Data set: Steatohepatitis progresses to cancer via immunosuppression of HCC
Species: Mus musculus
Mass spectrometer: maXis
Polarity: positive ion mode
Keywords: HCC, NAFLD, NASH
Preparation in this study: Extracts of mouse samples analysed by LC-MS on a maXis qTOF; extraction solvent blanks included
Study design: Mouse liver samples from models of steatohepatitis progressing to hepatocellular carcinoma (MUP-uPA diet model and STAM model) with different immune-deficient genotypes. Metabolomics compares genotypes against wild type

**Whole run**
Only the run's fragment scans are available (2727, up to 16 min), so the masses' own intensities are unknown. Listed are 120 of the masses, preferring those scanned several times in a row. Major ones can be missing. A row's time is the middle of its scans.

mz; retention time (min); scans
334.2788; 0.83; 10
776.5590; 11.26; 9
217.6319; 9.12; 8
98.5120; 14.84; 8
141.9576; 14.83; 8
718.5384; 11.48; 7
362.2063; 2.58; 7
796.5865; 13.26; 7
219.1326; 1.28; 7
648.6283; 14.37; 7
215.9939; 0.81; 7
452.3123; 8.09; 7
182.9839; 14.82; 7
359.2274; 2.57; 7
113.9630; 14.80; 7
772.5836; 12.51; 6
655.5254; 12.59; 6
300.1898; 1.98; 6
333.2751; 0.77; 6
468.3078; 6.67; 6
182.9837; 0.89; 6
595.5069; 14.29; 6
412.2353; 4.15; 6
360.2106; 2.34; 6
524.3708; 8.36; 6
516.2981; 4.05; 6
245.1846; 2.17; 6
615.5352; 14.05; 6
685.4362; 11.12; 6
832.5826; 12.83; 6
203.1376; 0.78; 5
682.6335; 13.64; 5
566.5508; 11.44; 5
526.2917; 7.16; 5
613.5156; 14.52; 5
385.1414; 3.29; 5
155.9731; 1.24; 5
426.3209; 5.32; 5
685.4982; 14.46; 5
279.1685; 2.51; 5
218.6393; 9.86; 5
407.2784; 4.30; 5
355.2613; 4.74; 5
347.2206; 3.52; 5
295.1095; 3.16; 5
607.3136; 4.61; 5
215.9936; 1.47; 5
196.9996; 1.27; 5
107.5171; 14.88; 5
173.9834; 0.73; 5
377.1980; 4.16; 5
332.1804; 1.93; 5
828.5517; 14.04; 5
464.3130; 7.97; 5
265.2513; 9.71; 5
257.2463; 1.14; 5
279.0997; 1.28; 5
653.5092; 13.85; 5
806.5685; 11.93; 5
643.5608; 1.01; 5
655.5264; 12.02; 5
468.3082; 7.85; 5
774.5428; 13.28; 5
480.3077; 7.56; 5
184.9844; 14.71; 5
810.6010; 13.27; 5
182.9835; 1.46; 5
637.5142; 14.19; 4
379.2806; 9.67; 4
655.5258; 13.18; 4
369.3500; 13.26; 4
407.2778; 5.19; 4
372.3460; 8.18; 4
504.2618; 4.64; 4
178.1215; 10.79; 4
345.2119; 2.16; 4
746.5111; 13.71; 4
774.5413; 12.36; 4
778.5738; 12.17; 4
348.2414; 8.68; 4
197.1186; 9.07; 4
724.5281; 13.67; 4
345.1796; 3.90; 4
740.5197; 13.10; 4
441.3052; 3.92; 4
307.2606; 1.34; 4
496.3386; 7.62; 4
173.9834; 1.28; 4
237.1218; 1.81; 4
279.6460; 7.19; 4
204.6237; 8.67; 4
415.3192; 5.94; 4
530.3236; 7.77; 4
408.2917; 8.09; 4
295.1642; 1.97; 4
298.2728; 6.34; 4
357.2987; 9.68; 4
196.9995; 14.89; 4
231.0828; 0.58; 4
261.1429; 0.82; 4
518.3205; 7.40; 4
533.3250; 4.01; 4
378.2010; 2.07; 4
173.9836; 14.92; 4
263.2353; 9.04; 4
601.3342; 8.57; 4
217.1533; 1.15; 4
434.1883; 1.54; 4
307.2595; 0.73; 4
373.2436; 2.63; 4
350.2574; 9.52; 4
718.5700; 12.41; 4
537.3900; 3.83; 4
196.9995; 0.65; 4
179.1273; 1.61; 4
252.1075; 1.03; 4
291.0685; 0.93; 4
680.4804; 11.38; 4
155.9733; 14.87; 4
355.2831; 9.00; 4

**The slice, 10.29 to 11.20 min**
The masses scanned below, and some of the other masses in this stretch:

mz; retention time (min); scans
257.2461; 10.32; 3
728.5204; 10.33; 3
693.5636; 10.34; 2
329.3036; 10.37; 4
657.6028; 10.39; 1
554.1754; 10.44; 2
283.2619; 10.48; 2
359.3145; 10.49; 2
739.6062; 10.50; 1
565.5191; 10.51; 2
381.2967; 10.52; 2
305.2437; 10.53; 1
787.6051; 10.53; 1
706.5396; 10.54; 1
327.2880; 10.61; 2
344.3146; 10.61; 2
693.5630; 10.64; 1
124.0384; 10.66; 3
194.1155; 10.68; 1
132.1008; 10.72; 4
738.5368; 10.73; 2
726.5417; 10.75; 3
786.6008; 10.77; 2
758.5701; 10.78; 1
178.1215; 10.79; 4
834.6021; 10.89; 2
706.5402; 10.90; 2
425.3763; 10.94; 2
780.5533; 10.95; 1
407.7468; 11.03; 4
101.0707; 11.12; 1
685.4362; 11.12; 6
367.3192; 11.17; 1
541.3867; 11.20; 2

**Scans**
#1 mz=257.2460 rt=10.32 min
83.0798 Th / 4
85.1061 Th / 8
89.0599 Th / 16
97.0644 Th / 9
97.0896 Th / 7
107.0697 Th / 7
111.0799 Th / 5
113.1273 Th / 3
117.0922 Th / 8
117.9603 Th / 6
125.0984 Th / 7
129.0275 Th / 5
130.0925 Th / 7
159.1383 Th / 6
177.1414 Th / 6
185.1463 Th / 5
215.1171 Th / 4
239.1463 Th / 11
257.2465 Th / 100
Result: Likely formula C16H32O2 ([M+H]+, ion C16H33O2+).

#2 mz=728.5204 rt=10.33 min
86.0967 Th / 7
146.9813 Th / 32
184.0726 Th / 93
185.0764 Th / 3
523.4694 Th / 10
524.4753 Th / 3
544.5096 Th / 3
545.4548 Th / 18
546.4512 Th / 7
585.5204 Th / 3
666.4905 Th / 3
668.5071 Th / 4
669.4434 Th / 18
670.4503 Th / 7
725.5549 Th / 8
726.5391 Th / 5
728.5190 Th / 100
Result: Tentative composition C38H76NNaO8P+. Class: Glycerophospholipids.
Peak formulas, by exact mass:
728.5190 precursor
669.4434 C35H67NaO8P+
146.9813 C2H5NaO4P+
86.0967 C5H12N+

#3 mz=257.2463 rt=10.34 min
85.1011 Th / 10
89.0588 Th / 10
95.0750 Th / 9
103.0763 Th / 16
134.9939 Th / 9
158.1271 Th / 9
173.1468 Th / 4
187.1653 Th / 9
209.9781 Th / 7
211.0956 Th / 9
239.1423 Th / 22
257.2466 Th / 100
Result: Likely formula C16H32O2 ([M+H]+, ion C16H33O2+).

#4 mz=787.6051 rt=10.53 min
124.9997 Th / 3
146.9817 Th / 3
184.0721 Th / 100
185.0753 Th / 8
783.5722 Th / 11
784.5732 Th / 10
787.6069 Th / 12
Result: Tentative composition C44H85NO8P+. Class: Glycerophospholipids. What was isolated is the M+1 isotope of that ion.

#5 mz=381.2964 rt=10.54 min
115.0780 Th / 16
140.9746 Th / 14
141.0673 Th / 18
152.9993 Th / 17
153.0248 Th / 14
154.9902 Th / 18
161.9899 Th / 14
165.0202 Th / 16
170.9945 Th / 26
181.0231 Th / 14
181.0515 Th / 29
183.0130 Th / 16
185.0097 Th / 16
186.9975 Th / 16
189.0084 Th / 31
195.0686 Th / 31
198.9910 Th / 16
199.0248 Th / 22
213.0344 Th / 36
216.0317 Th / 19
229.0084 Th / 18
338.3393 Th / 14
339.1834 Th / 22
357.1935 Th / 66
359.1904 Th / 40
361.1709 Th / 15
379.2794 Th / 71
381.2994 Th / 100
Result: Tentative composition C21H42NaO4+. This scan alone may not settle the call.

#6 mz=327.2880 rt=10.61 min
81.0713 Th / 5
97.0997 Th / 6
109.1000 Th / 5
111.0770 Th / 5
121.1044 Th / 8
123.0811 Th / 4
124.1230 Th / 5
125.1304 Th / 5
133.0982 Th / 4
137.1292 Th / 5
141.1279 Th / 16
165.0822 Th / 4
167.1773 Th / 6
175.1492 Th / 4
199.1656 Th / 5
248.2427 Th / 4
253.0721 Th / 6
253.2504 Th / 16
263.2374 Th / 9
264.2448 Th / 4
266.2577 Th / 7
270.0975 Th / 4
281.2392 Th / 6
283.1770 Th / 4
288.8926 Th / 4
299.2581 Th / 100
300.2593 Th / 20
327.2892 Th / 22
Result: Tentative composition C20H39O3+.
Peak formulas, by exact mass:
327.2892 precursor
299.2581 C18H35O3+
263.2374 C18H31O+
253.2504 C17H33O+
167.1773 C12H23+
141.1279 C9H17O+
109.1000 C8H13+
97.0997 C7H13+
Chance of each structure for C20H38O3 [M+H]+:
ethyl 3-pentadecyloxirane-2-carboxylate, CCCCCCCCCCCCCCCC1OC1C(=O)OCC 0.03
ethyl 8-(3-octyloxiran-2-yl)octanoate, CCCCCCCCC1OC1CCCCCCCC(=O)OCC 0.03
ethyl 3-oxooctadecanoate, CCCCCCCCCCCCCCCC(=O)CC(=O)OCC 0.03
ethyl 10-oxooctadecanoate, CCCCCCCCC(=O)CCCCCCCCC(=O)OCC 0.03
something else 0.88

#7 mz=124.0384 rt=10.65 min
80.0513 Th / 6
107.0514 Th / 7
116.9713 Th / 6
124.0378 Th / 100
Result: Tentative composition C6H6NO2+.

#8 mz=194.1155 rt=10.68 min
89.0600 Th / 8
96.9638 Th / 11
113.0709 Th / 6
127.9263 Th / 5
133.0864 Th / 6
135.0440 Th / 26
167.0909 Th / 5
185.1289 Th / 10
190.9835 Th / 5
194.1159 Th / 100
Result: Tentative composition C11H16NO2+. This scan alone may not settle the call.

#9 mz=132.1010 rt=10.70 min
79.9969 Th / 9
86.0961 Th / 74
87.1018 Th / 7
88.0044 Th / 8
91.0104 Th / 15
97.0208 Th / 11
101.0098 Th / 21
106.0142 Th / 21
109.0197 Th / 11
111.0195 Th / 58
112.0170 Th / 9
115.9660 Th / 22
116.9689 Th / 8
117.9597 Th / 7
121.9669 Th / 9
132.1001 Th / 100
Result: Likely formula C6H13NO2 ([M+H]+, ion C6H14NO2+).

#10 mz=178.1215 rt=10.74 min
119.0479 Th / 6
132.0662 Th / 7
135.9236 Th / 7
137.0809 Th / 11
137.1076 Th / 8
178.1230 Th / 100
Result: Tentative composition C11H16NO+. This scan alone may not settle the call.

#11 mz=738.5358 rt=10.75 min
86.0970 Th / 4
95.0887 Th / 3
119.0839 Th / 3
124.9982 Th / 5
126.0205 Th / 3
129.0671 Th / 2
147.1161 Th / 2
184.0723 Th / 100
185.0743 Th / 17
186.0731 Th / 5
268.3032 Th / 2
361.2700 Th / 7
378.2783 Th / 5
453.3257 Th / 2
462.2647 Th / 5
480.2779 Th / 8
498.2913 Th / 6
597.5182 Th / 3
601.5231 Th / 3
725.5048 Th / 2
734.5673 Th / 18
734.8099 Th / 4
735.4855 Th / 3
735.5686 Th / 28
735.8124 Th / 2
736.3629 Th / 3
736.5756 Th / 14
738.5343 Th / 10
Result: Tentative composition C42H77NO7P+. This scan alone may not settle the call.
Peak formulas, by exact mass:
738.5343 precursor
498.2913 C26H45NO6P+
378.2783 C26H36NO+
361.2700 C23H37O3+
184.0723 C5H15NO4P+
124.9982 C2H6O4P+

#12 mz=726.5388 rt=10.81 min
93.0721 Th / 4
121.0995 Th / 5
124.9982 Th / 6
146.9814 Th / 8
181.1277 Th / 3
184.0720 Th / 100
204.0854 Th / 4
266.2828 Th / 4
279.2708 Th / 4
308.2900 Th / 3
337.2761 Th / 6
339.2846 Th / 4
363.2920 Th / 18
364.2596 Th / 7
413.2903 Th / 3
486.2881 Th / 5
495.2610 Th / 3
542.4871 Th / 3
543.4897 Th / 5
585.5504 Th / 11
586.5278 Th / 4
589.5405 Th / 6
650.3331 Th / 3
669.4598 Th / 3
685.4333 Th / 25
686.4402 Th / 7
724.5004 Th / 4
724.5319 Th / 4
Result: Tentative composition C41H77NO7P+.
Peak formulas, by exact mass:
184.0720 C5H15NO4P+
124.9982 C2H6O4P+
121.0995 C9H13+

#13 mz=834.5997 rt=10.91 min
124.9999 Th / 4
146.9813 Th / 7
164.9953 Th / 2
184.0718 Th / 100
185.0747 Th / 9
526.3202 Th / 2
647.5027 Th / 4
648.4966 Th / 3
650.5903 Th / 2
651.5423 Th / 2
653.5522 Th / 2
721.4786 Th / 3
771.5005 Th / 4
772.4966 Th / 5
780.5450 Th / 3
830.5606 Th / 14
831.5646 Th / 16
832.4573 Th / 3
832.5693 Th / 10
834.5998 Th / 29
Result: Probably PC 40:6, C48H84NO8P, as [M+H]+.
Peak formulas, by exact mass:
834.5998 precursor
647.5027 C36H72O7P+
184.0718 C5H15NO4P+

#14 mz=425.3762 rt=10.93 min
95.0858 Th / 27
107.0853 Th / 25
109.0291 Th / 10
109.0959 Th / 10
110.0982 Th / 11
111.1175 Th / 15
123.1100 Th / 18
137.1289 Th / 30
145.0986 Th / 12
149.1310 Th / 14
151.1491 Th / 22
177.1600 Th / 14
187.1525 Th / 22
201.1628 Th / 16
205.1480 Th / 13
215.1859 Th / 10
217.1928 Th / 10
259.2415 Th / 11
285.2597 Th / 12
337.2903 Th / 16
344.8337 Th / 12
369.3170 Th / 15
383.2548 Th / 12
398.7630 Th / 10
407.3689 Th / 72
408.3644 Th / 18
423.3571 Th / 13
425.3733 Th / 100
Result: Ion formula C30H49O+; adduct and structure open.

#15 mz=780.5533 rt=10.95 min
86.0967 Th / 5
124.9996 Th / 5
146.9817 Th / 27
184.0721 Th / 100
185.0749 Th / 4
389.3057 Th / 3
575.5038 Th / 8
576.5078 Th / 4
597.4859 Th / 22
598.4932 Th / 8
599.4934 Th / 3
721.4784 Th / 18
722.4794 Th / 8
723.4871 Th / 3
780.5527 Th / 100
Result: Tentative composition C42H80NNaO8P+. Class: Glycerophospholipids.
Peak formulas, by exact mass:
780.5527 precursor
721.4784 C39H71NaO8P+
146.9817 C2H5NaO4P+
86.0967 C5H12N+

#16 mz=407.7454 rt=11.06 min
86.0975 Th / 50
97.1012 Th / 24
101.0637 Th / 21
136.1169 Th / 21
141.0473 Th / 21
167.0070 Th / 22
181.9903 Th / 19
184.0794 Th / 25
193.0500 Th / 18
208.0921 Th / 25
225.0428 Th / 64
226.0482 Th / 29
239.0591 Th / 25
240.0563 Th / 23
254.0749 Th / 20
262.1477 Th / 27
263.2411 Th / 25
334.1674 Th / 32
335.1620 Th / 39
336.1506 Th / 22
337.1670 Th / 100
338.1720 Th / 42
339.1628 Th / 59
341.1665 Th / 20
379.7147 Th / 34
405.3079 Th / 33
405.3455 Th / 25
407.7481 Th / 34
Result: Mass differences fit C2H4 to 379.7147. Fragments with one fitting formula: 97.1012 C7H13+.

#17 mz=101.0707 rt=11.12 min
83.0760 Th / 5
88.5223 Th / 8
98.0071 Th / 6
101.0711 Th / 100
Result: Tentative composition C4H9N2O+. This scan alone may not settle the call.

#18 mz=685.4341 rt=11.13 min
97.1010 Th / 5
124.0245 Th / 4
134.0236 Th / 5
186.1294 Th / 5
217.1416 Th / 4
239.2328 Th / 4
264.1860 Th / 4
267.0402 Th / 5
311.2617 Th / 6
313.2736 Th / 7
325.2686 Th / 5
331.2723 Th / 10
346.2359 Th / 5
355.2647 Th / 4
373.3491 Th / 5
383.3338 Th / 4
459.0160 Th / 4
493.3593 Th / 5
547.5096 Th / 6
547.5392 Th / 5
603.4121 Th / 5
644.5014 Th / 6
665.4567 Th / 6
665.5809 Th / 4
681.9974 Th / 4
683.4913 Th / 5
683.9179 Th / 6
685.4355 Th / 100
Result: Ion formula C42H63NaO4P+; adduct and structure open. Another ion of the same compound would help confirm this.

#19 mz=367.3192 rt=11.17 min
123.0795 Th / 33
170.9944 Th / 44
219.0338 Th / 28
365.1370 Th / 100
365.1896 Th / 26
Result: Tentative composition C21H44NaO3+. This scan alone may not settle the call.

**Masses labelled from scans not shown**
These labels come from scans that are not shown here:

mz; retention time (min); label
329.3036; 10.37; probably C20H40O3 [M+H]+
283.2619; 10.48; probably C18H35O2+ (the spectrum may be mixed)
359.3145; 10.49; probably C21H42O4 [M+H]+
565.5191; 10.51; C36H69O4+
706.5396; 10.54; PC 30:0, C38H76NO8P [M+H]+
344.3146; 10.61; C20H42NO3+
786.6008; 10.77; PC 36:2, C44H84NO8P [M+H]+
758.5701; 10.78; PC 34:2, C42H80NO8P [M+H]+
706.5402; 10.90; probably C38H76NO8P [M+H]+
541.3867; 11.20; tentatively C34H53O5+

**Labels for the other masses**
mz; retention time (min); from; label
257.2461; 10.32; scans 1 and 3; probably C16H32O2 [M+H]+
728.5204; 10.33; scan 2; tentatively C38H76NNaO8P+
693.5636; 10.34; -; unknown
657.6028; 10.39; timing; probably [2M+H]+ of the molecule that gives 329.3036 (C20H40O3)
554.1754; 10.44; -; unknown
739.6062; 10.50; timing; probably [2M+Na]+ of the molecule that gives 359.3145 (C21H42O4)
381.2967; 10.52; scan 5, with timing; probably [M+Na]+ of the molecule that gives 359.3145 (C21H42O4)
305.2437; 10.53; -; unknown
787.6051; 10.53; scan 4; perhaps an isotope peak of C44H85NO8P+
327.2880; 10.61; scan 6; tentatively C20H39O3+
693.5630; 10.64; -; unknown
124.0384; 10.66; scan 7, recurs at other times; tentatively C6H6NO2+ (perhaps background, or a peak's tail)
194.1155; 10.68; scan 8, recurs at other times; tentatively C11H16NO2+ (perhaps background, or a peak's tail)
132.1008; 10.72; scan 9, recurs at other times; probably C6H13NO2 [M+H]+ (perhaps background, or a peak's tail)
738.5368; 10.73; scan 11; tentatively C42H77NO7P+
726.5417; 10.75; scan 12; tentatively C41H77NO7P+
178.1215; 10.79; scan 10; tentatively C11H16NO+
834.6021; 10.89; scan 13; likely PC 40:6, C48H84NO8P [M+H]+
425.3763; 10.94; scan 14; probably C30H49O+
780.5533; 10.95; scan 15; tentatively C42H80NNaO8P+
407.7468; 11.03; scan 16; unknown
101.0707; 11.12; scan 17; tentatively C4H9N2O+
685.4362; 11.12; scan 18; probably C42H63NaO4P+
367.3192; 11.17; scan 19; tentatively C21H44NaO3+

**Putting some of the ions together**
- At 10.37 min, 2 masses probably come from one molecule, C20H40O3: 329.3036 [M+H]+ and 657.6028 [2M+H]+.
- At 10.49 min, 3 masses probably come from one molecule, C21H42O4: 359.3145 [M+H]+, 381.2967 [M+Na]+ and 739.6062 [2M+Na]+.